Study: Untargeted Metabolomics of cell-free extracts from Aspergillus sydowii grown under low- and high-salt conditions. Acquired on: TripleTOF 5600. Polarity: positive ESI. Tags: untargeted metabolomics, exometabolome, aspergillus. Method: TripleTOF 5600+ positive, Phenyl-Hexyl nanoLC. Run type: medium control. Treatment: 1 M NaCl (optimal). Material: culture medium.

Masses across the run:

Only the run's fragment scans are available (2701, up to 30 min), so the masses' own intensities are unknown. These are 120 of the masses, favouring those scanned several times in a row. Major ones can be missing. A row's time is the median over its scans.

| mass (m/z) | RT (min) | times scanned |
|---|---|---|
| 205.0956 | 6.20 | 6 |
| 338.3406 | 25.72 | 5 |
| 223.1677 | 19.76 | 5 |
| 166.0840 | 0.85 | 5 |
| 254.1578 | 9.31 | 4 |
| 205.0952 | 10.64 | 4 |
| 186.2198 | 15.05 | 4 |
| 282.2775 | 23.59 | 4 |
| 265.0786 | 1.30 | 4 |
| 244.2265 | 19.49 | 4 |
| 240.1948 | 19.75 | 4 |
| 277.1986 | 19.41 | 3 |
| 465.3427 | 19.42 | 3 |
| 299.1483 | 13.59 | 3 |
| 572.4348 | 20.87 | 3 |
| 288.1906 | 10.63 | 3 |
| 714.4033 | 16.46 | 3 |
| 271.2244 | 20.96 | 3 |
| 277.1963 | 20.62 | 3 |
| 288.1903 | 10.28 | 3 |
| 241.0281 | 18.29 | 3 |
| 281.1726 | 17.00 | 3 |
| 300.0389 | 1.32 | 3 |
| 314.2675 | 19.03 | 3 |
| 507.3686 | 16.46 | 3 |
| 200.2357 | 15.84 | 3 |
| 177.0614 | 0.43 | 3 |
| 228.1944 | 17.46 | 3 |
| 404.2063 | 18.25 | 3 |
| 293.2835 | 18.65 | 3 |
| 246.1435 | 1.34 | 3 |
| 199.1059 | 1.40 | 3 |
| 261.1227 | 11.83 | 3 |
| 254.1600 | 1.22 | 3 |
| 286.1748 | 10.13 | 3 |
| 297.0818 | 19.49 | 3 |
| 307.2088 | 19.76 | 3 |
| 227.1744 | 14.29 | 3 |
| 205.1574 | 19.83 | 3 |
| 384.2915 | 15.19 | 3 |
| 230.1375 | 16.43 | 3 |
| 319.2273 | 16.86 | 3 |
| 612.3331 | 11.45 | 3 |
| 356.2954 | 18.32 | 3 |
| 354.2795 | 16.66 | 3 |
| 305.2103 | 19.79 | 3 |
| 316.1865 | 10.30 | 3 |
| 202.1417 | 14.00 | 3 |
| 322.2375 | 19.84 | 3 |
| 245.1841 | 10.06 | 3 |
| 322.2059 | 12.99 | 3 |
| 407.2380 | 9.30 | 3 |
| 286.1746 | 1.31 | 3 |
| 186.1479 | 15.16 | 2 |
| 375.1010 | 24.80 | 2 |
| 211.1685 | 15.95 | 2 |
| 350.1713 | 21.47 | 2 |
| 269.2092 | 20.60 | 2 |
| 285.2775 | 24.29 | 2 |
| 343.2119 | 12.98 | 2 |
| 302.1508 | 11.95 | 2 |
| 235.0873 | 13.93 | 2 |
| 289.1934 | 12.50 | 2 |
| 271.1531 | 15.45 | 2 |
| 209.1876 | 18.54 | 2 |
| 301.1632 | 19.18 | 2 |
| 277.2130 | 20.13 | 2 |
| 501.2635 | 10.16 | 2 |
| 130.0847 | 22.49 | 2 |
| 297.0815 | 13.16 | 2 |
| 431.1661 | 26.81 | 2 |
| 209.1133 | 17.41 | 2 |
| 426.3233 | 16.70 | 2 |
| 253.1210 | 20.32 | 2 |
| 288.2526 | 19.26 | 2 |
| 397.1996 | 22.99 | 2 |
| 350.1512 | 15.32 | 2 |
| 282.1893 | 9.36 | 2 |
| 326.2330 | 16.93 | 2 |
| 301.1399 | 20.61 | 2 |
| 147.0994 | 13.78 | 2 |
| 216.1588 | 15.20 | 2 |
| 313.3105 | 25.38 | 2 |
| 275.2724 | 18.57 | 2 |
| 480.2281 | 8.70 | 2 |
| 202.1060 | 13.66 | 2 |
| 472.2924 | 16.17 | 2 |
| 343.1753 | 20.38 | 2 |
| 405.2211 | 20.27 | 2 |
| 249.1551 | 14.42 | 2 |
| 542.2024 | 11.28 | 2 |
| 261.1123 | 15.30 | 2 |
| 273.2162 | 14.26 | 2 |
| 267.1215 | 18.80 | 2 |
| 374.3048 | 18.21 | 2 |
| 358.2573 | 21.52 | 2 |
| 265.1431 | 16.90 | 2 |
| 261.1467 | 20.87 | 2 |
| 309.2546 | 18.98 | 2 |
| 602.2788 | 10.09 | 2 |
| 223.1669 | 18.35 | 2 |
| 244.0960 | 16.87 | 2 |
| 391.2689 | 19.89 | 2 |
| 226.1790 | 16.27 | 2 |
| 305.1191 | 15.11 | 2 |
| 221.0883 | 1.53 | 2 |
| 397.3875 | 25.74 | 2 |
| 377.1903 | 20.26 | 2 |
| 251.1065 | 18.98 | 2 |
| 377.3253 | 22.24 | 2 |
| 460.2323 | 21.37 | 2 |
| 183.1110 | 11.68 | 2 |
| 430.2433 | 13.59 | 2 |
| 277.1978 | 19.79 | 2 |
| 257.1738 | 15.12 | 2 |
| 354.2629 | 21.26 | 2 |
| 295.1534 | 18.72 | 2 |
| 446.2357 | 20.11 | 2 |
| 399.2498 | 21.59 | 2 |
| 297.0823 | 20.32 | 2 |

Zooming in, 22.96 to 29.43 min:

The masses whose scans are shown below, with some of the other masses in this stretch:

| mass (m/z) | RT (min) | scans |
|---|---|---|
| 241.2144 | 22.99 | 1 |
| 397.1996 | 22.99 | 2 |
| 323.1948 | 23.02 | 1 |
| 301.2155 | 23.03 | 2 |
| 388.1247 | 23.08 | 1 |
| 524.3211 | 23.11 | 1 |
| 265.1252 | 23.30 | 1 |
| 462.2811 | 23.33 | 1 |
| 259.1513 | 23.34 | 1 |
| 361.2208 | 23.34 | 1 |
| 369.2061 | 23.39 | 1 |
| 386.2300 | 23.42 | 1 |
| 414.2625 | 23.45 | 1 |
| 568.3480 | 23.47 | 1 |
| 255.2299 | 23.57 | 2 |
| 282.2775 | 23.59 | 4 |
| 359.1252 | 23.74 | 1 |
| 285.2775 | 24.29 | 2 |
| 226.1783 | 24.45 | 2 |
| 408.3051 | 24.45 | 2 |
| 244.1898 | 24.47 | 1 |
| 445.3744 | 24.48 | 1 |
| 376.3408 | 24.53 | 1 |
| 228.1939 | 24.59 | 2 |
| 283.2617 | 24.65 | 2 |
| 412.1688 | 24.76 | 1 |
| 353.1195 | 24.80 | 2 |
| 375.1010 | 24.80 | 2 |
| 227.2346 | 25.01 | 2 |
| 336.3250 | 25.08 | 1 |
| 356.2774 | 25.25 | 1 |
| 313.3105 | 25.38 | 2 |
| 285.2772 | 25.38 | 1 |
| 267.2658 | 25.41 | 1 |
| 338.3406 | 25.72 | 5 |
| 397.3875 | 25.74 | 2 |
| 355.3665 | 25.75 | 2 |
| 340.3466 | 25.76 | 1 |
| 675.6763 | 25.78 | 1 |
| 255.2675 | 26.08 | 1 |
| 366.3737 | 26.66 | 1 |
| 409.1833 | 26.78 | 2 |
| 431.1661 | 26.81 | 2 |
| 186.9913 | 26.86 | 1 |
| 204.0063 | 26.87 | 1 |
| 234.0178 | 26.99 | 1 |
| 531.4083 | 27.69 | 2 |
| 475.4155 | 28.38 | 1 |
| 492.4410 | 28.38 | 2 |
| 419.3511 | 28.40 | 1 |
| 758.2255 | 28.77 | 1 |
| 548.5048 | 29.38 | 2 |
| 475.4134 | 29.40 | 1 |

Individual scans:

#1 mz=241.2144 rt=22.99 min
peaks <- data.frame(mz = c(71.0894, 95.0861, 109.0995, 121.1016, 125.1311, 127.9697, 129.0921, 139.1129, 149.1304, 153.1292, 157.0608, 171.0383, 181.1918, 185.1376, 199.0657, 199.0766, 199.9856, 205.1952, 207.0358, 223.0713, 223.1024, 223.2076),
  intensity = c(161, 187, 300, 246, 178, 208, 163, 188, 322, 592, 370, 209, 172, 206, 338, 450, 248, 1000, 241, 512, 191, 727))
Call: Tentative composition C15H29O2+.

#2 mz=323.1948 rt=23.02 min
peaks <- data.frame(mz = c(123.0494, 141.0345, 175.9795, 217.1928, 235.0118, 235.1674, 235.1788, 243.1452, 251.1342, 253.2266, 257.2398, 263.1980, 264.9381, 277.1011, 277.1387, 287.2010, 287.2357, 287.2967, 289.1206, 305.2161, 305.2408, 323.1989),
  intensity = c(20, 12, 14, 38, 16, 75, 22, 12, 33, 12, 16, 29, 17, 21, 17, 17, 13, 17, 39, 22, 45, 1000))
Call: Ion formula C20H28NaO2+; adduct and structure open. This ion alone may not settle the call.

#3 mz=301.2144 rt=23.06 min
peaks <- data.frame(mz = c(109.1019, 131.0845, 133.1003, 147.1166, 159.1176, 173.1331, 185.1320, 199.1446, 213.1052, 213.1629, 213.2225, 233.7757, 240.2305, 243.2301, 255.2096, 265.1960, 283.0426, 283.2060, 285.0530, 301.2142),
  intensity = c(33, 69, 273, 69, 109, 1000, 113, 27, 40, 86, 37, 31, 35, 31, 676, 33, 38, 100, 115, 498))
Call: [M+H]+ of C20H28O2; probably dehydroabietic acid, CC(C)c1ccc2c(c1)CCC1C(C)(C(=O)O)CCCC21C or a near isomer.
Annotated peaks:
- m/z 301.2142 precursor
- m/z 283.2060 C20H27O+ (loss of H2O)
- m/z 255.2096 C19H27+ (loss of CH2O2)
- m/z 213.1629 C16H21+ (loss of C4H8O2)
- m/z 185.1320 C14H17+
- m/z 173.1331 C13H17+
- m/z 159.1176 C12H15+
- m/z 147.1166 C11H15+
- m/z 133.1003 C10H13+
- m/z 131.0845 C10H11+
Ranked candidates for C20H28O2 [M+H]+:
- dehydroabietic acid, CC(C)c1ccc2c(c1)CCC1C(C)(C(=O)O)CCCC21C 0.45
- CCc1c(C)ccc2c1CCC1C(C)(C(=O)O)CCCC21C 0.04
- none of these 0.51

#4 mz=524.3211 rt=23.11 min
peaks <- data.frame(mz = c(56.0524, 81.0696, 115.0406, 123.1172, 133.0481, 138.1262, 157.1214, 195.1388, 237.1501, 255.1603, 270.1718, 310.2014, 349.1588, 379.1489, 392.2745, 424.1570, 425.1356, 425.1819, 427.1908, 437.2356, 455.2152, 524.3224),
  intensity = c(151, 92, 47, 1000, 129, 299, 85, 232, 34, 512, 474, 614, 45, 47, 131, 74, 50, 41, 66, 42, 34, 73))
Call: Tentative composition C28H46NO8+.
Annotated peaks:
- m/z 524.3224 precursor
- m/z 310.2014 C17H28NO4+
- m/z 270.1718 C14H24NO4+
- m/z 255.1603 C14H23O4+
- m/z 195.1388 C12H19O2+
- m/z 157.1214 C9H17O2+
- m/z 123.1172 C9H15+
- m/z 115.0406 C5H7O3+
- m/z 81.0696 C6H9+

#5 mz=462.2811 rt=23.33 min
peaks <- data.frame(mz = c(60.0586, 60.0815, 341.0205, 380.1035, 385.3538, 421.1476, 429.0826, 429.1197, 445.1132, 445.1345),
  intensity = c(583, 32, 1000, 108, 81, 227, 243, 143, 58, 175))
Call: Reads as siloxane background ion. This scan alone may not settle the call.

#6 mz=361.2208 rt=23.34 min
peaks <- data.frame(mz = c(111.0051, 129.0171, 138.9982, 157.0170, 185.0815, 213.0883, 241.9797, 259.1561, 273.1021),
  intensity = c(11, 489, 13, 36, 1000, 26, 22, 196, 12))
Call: [M+H]+ of C18H32O7; probably Tributyl citrate, CCCCOC(=O)CC(O)(CC(=O)OCCCC)C(=O)OCCCC or a near isomer. Class: Carboxylic acids and derivatives.
Annotated peaks:
- m/z 259.1561 C13H23O5+
- m/z 185.0815 C9H13O4+
- m/z 129.0171 C5H5O4+
Ranked candidates for C18H32O7 [M+H]+:
- Tributyl citrate, CCCCOC(=O)CC(O)(CC(=O)OCCCC)C(=O)OCCCC 0.45
- tris(2-methylpropyl) 2-hydroxypropane-1,2,3-tricarboxylate, CC(C)COC(=O)CC(O)(CC(=O)OCC(C)C)C(=O)OCC(C)C 0.05
- none of these 0.50

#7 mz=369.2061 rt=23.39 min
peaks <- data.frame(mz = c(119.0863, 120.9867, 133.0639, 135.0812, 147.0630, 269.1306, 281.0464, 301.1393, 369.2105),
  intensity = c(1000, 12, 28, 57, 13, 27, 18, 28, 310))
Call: Tentative composition C23H29O4+.
Annotated peaks:
- m/z 369.2105 precursor
- m/z 135.0812 C9H11O+
- m/z 119.0863 C9H11+
Ranked candidates for C23H28O4 [M+H]+:
- Cc1cc(C)cc(C2OCC3(CO2)COC(c2cc(C)cc(C)c2)OC3)c1 0.06
- Cc1ccc(C2OCC3(CO2)COC(c2ccc(C)cc2C)OC3)c(C)c1 0.03
- Cc1ccc(C)c(C2OCC3(CO2)COC(c2cc(C)ccc2C)OC3)c1 0.03
- Cc1ccc(C2OCC3(CO2)COC(c2ccc(C)c(C)c2)OC3)cc1C (in silico) 0.03
- none of these 0.85

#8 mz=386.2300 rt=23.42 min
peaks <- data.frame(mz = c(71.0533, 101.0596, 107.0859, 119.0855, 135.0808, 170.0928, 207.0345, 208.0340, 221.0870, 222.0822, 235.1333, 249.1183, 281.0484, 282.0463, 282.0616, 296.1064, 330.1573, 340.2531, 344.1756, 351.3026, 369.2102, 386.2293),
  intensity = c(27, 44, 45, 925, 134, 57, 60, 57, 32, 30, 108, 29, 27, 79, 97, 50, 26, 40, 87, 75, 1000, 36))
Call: Tentative composition C23H32NO4+. This ion alone may not settle the call.
Annotated peaks:
- m/z 369.2102 C23H29O4+ (loss of NH3)
- m/z 235.1333 C14H19O3+
- m/z 135.0808 C9H11O+
- m/z 119.0855 C9H11+
- m/z 107.0859 C8H11+
- m/z 101.0596 C5H9O2+

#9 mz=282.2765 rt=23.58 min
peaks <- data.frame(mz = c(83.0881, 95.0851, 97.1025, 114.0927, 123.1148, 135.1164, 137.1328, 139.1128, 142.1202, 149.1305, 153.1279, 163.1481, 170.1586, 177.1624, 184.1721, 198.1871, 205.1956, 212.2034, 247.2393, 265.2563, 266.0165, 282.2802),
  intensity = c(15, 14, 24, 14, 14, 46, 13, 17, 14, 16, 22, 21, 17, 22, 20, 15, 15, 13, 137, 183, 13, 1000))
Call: Likely the lipid FA 18:1 amide (C18H35NO, [M+H]+).
Annotated peaks:
- m/z 282.2802 precursor
- m/z 265.2563 C18H33O+ (loss of NH3)
- m/z 212.2034 C13H26NO+ (loss of C5H10)
- m/z 205.1956 C15H25+
- m/z 198.1871 C12H24NO+ (loss of C6H12)
- m/z 184.1721 C11H22NO+ (loss of C7H14)
- m/z 153.1279 C10H17O+
- m/z 139.1128 C9H15O+
- m/z 137.1328 C10H17+
- m/z 135.1164 C10H15+
- m/z 114.0927 C6H12NO+
- m/z 97.1025 C7H13+
- m/z 95.0851 C7H11+

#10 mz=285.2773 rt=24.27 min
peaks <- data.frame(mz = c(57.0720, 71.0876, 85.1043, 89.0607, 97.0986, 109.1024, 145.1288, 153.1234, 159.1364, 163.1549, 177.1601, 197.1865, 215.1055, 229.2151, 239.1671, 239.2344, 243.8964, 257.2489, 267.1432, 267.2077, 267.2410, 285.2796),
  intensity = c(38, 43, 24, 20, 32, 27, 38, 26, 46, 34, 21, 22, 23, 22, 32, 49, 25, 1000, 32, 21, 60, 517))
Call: [M+H]+ of C18H36O2; probably ethyl hexadecanoate, CCCCCCCCCCCCCCCC(=O)OCC or a near isomer. This scan alone may not settle the call.
Annotated peaks:
- m/z 285.2796 precursor
- m/z 257.2489 C16H33O2+ (loss of C2H4)
- m/z 71.0876 C5H11+
Ranked candidates for C18H36O2 [M+H]+:
- ethyl hexadecanoate, CCCCCCCCCCCCCCCC(=O)OCC 0.42
- none of these 0.58

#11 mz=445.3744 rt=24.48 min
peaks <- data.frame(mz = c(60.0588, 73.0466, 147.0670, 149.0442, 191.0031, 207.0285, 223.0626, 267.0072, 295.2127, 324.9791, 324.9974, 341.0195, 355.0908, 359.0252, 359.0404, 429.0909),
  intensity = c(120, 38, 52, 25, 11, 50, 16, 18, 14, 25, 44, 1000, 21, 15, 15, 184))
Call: Reads as siloxane background ion.

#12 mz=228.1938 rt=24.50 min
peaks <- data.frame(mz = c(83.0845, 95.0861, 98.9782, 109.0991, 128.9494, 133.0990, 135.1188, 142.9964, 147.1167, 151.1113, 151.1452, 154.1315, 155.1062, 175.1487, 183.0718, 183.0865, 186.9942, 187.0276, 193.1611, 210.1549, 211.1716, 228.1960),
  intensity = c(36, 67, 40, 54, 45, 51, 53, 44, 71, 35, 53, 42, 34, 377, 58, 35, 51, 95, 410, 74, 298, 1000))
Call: Tentative composition C13H26NO2+. This scan alone may not settle the call.
Annotated peaks:
- m/z 228.1960 precursor
- m/z 211.1716 C13H23O2+ (loss of NH3)
- m/z 193.1611 C13H21O+ (loss of H2O + NH3)
- m/z 175.1487 C13H19+ (loss of 2 H2O + NH3)
- m/z 155.1062 C9H15O2+ (loss of C4H11N)
- m/z 151.1113 C10H15O+
- m/z 147.1167 C11H15+
- m/z 135.1188 C10H15+
- m/z 95.0861 C7H11+
- m/z 83.0845 C6H11+

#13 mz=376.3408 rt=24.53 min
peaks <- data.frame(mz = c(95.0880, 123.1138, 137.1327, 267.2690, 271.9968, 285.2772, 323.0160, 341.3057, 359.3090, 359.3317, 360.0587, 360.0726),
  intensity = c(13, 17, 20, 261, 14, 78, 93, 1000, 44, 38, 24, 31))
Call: Ion C21H46NO4+, likely [M+NH4]+ of C21H42O4; structure open. Class: Glycerolipids.
Annotated peaks:
- m/z 341.3057 C21H41O3+ (loss of H2O + NH3)
- m/z 285.2772 C18H37O2+ (loss of C3H9NO2)
- m/z 267.2690 C18H35O+

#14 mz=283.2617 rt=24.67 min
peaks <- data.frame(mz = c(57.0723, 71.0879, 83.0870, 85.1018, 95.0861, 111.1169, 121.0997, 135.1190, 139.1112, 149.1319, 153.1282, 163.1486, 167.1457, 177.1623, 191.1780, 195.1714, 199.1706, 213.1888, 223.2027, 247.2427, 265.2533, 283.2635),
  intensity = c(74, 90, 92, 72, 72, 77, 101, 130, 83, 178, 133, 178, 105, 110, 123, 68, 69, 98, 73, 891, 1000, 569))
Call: Ion formula C18H35O2+; adduct and structure open.
Annotated peaks:
- m/z 283.2635 precursor
- m/z 265.2533 C18H33O+ (loss of H2O)
- m/z 247.2427 C18H31+ (loss of 2 H2O)
- m/z 199.1706 C12H23O2+ (loss of C6H12)
- m/z 167.1457 C11H19O+
- m/z 153.1282 C10H17O+
- m/z 149.1319 C11H17+
- m/z 139.1112 C9H15O+
- m/z 135.1190 C10H15+
- m/z 111.1169 C8H15+
- m/z 95.0861 C7H11+
- m/z 85.1018 C6H13+
- m/z 83.0870 C6H11+

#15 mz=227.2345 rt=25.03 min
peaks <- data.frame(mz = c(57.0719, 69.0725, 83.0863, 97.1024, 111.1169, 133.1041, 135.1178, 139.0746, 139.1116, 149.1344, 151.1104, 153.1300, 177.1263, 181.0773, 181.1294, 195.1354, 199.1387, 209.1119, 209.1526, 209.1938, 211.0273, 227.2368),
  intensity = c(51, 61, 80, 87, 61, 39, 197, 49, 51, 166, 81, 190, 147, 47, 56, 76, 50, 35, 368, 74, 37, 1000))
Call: Ion C15H31O+, likely [M+H]+ of C15H30O; structure open.

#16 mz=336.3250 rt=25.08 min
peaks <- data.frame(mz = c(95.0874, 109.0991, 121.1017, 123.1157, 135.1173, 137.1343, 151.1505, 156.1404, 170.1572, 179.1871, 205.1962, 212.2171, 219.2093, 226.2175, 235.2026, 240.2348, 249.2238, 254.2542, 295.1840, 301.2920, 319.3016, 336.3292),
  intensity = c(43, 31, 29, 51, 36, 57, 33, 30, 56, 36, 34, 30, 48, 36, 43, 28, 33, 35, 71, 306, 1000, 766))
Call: Ion formula C22H42NO+; adduct and structure open. This scan alone may not settle the call.
Annotated peaks:
- m/z 336.3292 precursor
- m/z 319.3016 C22H39O+ (loss of NH3)
- m/z 301.2920 C22H37+ (loss of H2O + NH3)
- m/z 219.2093 C16H27+
- m/z 137.1343 C10H17+
- m/z 123.1157 C9H15+
- m/z 95.0874 C7H11+

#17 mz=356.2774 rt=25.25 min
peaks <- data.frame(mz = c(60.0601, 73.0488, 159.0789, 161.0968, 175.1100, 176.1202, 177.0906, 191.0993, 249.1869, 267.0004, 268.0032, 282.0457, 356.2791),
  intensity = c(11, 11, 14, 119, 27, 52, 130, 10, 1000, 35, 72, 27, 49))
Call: Ion C20H38NO4+, likely [M+NH4]+ of C20H34O4; structure open. Some main peaks are unassigned, so the spectrum may be mixed.

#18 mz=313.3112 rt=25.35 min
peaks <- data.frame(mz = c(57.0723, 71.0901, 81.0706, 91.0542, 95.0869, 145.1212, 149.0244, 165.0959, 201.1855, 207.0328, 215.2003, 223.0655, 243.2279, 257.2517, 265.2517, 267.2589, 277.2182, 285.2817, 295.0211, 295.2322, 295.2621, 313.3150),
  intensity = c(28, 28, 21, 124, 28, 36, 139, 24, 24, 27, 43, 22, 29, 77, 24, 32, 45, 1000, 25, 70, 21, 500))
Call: A weak lead: FA 18:0 ethyl ester, C20H40O2, [M+H]+. This scan alone may not settle the call.
Annotated peaks:
- m/z 313.3150 precursor
- m/z 285.2817 C18H37O2+ (loss of C2H4)
- m/z 257.2517 C16H33O2+ (loss of C4H8)
- m/z 215.2003 C13H27O2+ (loss of C7H14)

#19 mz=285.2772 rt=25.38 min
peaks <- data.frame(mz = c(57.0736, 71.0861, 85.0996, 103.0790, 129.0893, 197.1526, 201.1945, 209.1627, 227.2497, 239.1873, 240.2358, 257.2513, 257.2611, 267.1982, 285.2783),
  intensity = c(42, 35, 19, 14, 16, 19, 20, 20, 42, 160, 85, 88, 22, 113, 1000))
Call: Tentative composition C18H37O2+. This scan alone may not settle the call.

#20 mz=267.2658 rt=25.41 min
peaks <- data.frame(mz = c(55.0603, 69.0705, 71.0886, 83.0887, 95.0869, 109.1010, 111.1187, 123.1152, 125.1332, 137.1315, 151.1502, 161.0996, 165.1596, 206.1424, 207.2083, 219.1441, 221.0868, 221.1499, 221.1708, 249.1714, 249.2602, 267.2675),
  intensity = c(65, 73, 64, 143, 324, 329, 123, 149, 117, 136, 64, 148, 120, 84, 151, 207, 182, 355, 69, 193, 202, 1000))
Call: Tentative composition C18H35O+.

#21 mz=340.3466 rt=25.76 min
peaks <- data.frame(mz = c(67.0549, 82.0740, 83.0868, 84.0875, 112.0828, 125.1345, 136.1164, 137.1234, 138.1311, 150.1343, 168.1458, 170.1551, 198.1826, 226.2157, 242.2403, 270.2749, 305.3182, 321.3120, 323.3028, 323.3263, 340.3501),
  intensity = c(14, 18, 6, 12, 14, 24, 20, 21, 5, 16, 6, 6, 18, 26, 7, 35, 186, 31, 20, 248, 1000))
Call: Tentative composition C22H44NO+. The selected precursor is its M+2 isotope peak.

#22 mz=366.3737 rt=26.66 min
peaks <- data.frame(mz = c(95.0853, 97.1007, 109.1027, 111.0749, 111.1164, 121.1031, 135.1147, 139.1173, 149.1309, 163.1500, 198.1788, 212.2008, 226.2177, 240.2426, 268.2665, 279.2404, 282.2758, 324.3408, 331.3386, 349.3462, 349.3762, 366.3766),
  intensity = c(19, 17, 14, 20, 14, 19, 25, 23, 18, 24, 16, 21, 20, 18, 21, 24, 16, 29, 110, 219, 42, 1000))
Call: Tentative composition C24H48NO+.
Annotated peaks:
- m/z 366.3766 precursor
- m/z 349.3462 C24H45O+ (loss of NH3)
- m/z 331.3386 C24H43+ (loss of H2O + NH3)
- m/z 268.2665 C17H34NO+ (loss of C7H14)
- m/z 226.2177 C14H28NO+
- m/z 212.2008 C13H26NO+
- m/z 163.1500 C12H19+
- m/z 121.1031 C9H13+
- m/z 111.1164 C8H15+
- m/z 109.1027 C8H13+
- m/z 97.1007 C7H13+
- m/z 95.0853 C7H11+

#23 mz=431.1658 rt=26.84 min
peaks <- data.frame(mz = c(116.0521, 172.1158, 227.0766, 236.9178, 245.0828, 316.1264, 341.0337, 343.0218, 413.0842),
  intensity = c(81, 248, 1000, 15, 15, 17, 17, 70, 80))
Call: Tentative composition C22H24N4NaO4+.

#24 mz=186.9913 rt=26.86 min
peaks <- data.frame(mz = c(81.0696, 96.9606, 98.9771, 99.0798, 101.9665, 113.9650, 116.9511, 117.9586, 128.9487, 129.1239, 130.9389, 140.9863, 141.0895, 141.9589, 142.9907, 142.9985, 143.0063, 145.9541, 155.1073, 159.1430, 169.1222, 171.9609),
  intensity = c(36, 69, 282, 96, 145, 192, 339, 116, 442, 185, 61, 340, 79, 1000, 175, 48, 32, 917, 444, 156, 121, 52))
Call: Reads as inorganic or metal-containing ion.

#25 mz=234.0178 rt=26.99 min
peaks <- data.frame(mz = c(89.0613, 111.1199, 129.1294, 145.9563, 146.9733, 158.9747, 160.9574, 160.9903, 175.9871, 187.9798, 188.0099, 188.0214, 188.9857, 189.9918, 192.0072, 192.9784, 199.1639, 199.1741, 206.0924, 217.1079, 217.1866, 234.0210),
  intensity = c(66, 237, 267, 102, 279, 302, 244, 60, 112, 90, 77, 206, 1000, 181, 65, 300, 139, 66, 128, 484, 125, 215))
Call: Reads as inorganic or metal-containing ion. This scan alone may not settle the call.

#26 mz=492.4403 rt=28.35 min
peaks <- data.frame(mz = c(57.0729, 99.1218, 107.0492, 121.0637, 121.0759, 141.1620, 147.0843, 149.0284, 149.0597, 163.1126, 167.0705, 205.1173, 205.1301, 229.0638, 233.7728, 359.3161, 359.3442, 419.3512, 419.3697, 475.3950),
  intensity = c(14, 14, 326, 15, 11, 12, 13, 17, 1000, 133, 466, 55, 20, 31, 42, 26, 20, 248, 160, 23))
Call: [M+NH4]+ of C31H54O3; a weak lead is octadecyl 3-(3-tert-butyl-4-hydroxyphenyl)propanoate, CCCCCCCCCCCCCCCCCCOC(=O)CCc1ccc(O)c(C(C)(C)C)c1 or something close to it. Class: Fatty Acyls.
Annotated peaks:
- m/z 419.3512 C27H47O3+ (loss of C4H11N)
- m/z 167.0705 C9H11O3+
- m/z 163.1126 C11H15O+
- m/z 149.0597 C9H9O2+
- m/z 107.0492 C7H7O+

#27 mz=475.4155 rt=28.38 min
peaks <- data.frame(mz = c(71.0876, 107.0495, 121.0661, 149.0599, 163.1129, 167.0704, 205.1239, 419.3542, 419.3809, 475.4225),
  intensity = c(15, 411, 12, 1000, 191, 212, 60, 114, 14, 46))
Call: Comes out with scan 26, and together they fit one molecule, C31H54O3, as [M+NH4]+ there and [M+H]+ here. [M+H]+ of C31H54O3; a weak lead is octadecyl 3-(3-tert-butyl-4-hydroxyphenyl)propanoate, CCCCCCCCCCCCCCCCCCOC(=O)CCc1ccc(O)c(C(C)(C)C)c1 or something close to it.
Annotated peaks:
- m/z 475.4225 precursor
- m/z 419.3542 C27H47O3+ (loss of C4H8)
- m/z 205.1239 C13H17O2+
- m/z 167.0704 C9H11O3+
- m/z 163.1129 C11H15O+
- m/z 149.0599 C9H9O2+
- m/z 107.0495 C7H7O+
Ranked candidates for C31H54O3 [M+H]+:
- octadecyl 3-(3-tert-butyl-4-hydroxyphenyl)propanoate, CCCCCCCCCCCCCCCCCCOC(=O)CCc1ccc(O)c(C(C)(C)C)c1 0.43
- tetradecyl 3-(3,5-ditert-butyl-4-hydroxyphenyl)propanoate, CCCCCCCCCCCCCCOC(=O)CCc1cc(C(C)(C)C)c(O)c(C(C)(C)C)c1 0.04
- none of these 0.53

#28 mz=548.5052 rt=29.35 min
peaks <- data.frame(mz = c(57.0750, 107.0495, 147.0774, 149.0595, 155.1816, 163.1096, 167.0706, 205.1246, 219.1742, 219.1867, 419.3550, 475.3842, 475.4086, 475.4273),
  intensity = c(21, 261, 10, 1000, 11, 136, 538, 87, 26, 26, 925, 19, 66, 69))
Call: [M+NH4]+ of C35H62O3; probably Irganox 1076, CCCCCCCCCCCCCCCCCCOC(=O)CCc1cc(C(C)(C)C)c(O)c(C(C)(C)C)c1 or a near isomer. Class: Fatty Acyls.
Annotated peaks:
- m/z 419.3550 C27H47O3+
- m/z 205.1246 C13H17O2+
- m/z 167.0706 C9H11O3+
- m/z 149.0595 C9H9O2+
- m/z 107.0495 C7H7O+

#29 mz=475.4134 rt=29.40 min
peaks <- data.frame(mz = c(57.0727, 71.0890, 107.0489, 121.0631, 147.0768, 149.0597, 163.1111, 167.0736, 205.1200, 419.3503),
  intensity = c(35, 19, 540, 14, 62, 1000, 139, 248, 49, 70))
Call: [M+H]+ of C31H54O3; a weak lead is octadecyl 3-(3-tert-butyl-4-hydroxyphenyl)propanoate, CCCCCCCCCCCCCCCCCCOC(=O)CCc1ccc(O)c(C(C)(C)C)c1 or something close to it. Class: Fatty Acyls.
Annotated peaks:
- m/z 419.3503 C27H47O3+ (loss of C4H8)
- m/z 163.1111 C11H15O+
- m/z 149.0597 C9H9O2+
- m/z 107.0489 C7H7O+
Ranked candidates for C31H54O3 [M+H]+:
- octadecyl 3-(3-tert-butyl-4-hydroxyphenyl)propanoate, CCCCCCCCCCCCCCCCCCOC(=O)CCc1ccc(O)c(C(C)(C)C)c1 0.42
- tetradecyl 3-(3,5-ditert-butyl-4-hydroxyphenyl)propanoate, CCCCCCCCCCCCCCOC(=O)CCc1cc(C(C)(C)C)c(O)c(C(C)(C)C)c1 0.04
- none of these 0.54

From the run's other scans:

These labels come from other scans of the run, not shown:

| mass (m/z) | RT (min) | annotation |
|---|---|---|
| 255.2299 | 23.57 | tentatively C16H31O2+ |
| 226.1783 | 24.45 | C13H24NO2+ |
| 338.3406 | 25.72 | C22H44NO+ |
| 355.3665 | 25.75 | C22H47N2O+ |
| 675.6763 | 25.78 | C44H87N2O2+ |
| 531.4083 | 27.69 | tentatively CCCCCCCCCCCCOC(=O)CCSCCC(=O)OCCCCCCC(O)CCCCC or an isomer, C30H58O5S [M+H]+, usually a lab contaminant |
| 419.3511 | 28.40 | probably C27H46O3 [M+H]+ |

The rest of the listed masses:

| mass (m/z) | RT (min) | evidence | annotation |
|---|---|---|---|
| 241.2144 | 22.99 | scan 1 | tentatively C15H29O2+ |
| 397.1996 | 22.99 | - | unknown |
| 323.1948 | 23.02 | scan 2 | probably C20H28NaO2+ |
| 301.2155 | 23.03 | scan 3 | likely dehydroabietic acid or an isomer, C20H28O2 [M+H]+ |
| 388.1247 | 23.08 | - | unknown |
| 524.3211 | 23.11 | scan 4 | tentatively C28H46NO8+ |
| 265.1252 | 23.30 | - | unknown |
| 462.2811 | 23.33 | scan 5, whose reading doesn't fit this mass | unknown |
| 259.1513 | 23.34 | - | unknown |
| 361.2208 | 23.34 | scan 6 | likely Tributyl citrate or an isomer, C18H32O7 [M+H]+, usually a lab contaminant |
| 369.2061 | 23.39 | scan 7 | tentatively C23H29O4+ |
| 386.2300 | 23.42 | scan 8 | tentatively C23H32NO4+ |
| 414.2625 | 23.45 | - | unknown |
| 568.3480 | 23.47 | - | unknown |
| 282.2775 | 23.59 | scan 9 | likely FA 18:1 amide, C18H35NO [M+H]+, usually a lab contaminant |
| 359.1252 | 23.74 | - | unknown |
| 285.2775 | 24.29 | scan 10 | likely ethyl hexadecanoate or an isomer, C18H36O2 [M+H]+ |
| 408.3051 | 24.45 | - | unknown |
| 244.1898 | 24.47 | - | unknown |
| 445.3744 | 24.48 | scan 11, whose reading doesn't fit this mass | unknown |
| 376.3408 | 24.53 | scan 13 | probably C21H42O4 [M+NH4]+ |
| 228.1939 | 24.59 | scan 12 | tentatively C13H26NO2+ |
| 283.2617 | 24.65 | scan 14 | C18H35O2+ |
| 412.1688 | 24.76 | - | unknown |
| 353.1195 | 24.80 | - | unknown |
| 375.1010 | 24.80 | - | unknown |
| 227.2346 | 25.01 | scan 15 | probably C15H30O [M+H]+ |
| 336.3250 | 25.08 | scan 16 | probably C22H42NO+ |
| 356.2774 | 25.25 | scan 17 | probably C20H34O4 [M+NH4]+ (the spectrum may be mixed) |
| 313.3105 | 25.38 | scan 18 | tentatively FA 18:0 ethyl ester, C20H40O2 [M+H]+ |
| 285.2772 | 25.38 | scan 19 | tentatively C18H37O2+ |
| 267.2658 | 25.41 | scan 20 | tentatively C18H35O+ |
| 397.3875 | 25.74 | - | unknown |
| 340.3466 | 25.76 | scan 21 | perhaps an isotope peak of C22H44NO+ |
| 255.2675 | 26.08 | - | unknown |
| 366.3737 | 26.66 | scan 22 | tentatively C24H48NO+ |
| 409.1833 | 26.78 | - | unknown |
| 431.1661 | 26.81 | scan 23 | tentatively C22H24N4NaO4+ |
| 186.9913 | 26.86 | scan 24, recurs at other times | probably an inorganic or metal-containing ion (perhaps background, or a peak's tail) |
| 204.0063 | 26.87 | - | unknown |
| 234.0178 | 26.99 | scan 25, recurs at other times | probably an inorganic or metal-containing ion (perhaps background, or a peak's tail) |
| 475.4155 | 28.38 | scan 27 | tentatively octadecyl 3-(3-tert-butyl-4-hydroxyphenyl)propanoate or an isomer, C31H54O3 [M+H]+, usually a lab contaminant |
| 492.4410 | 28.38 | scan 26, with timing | probably [M+NH4]+ of the molecule that gives 475.4155 (C31H54O3), usually a lab contaminant |
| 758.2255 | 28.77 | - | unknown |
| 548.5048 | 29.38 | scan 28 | likely Irganox 1076 or an isomer, C35H62O3 [M+NH4]+, usually a lab contaminant |
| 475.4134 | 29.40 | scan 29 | tentatively octadecyl 3-(3-tert-butyl-4-hydroxyphenyl)propanoate or an isomer, C31H54O3 [M+H]+, usually a lab contaminant |

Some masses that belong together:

- At 28.38 min, 2 masses probably come from one molecule, tentatively octadecyl 3-(3-tert-butyl-4-hydroxyphenyl)propanoate or an isomer (C31H54O3), usually a lab contaminant: 475.4155 [M+H]+ and 492.4410 [M+NH4]+.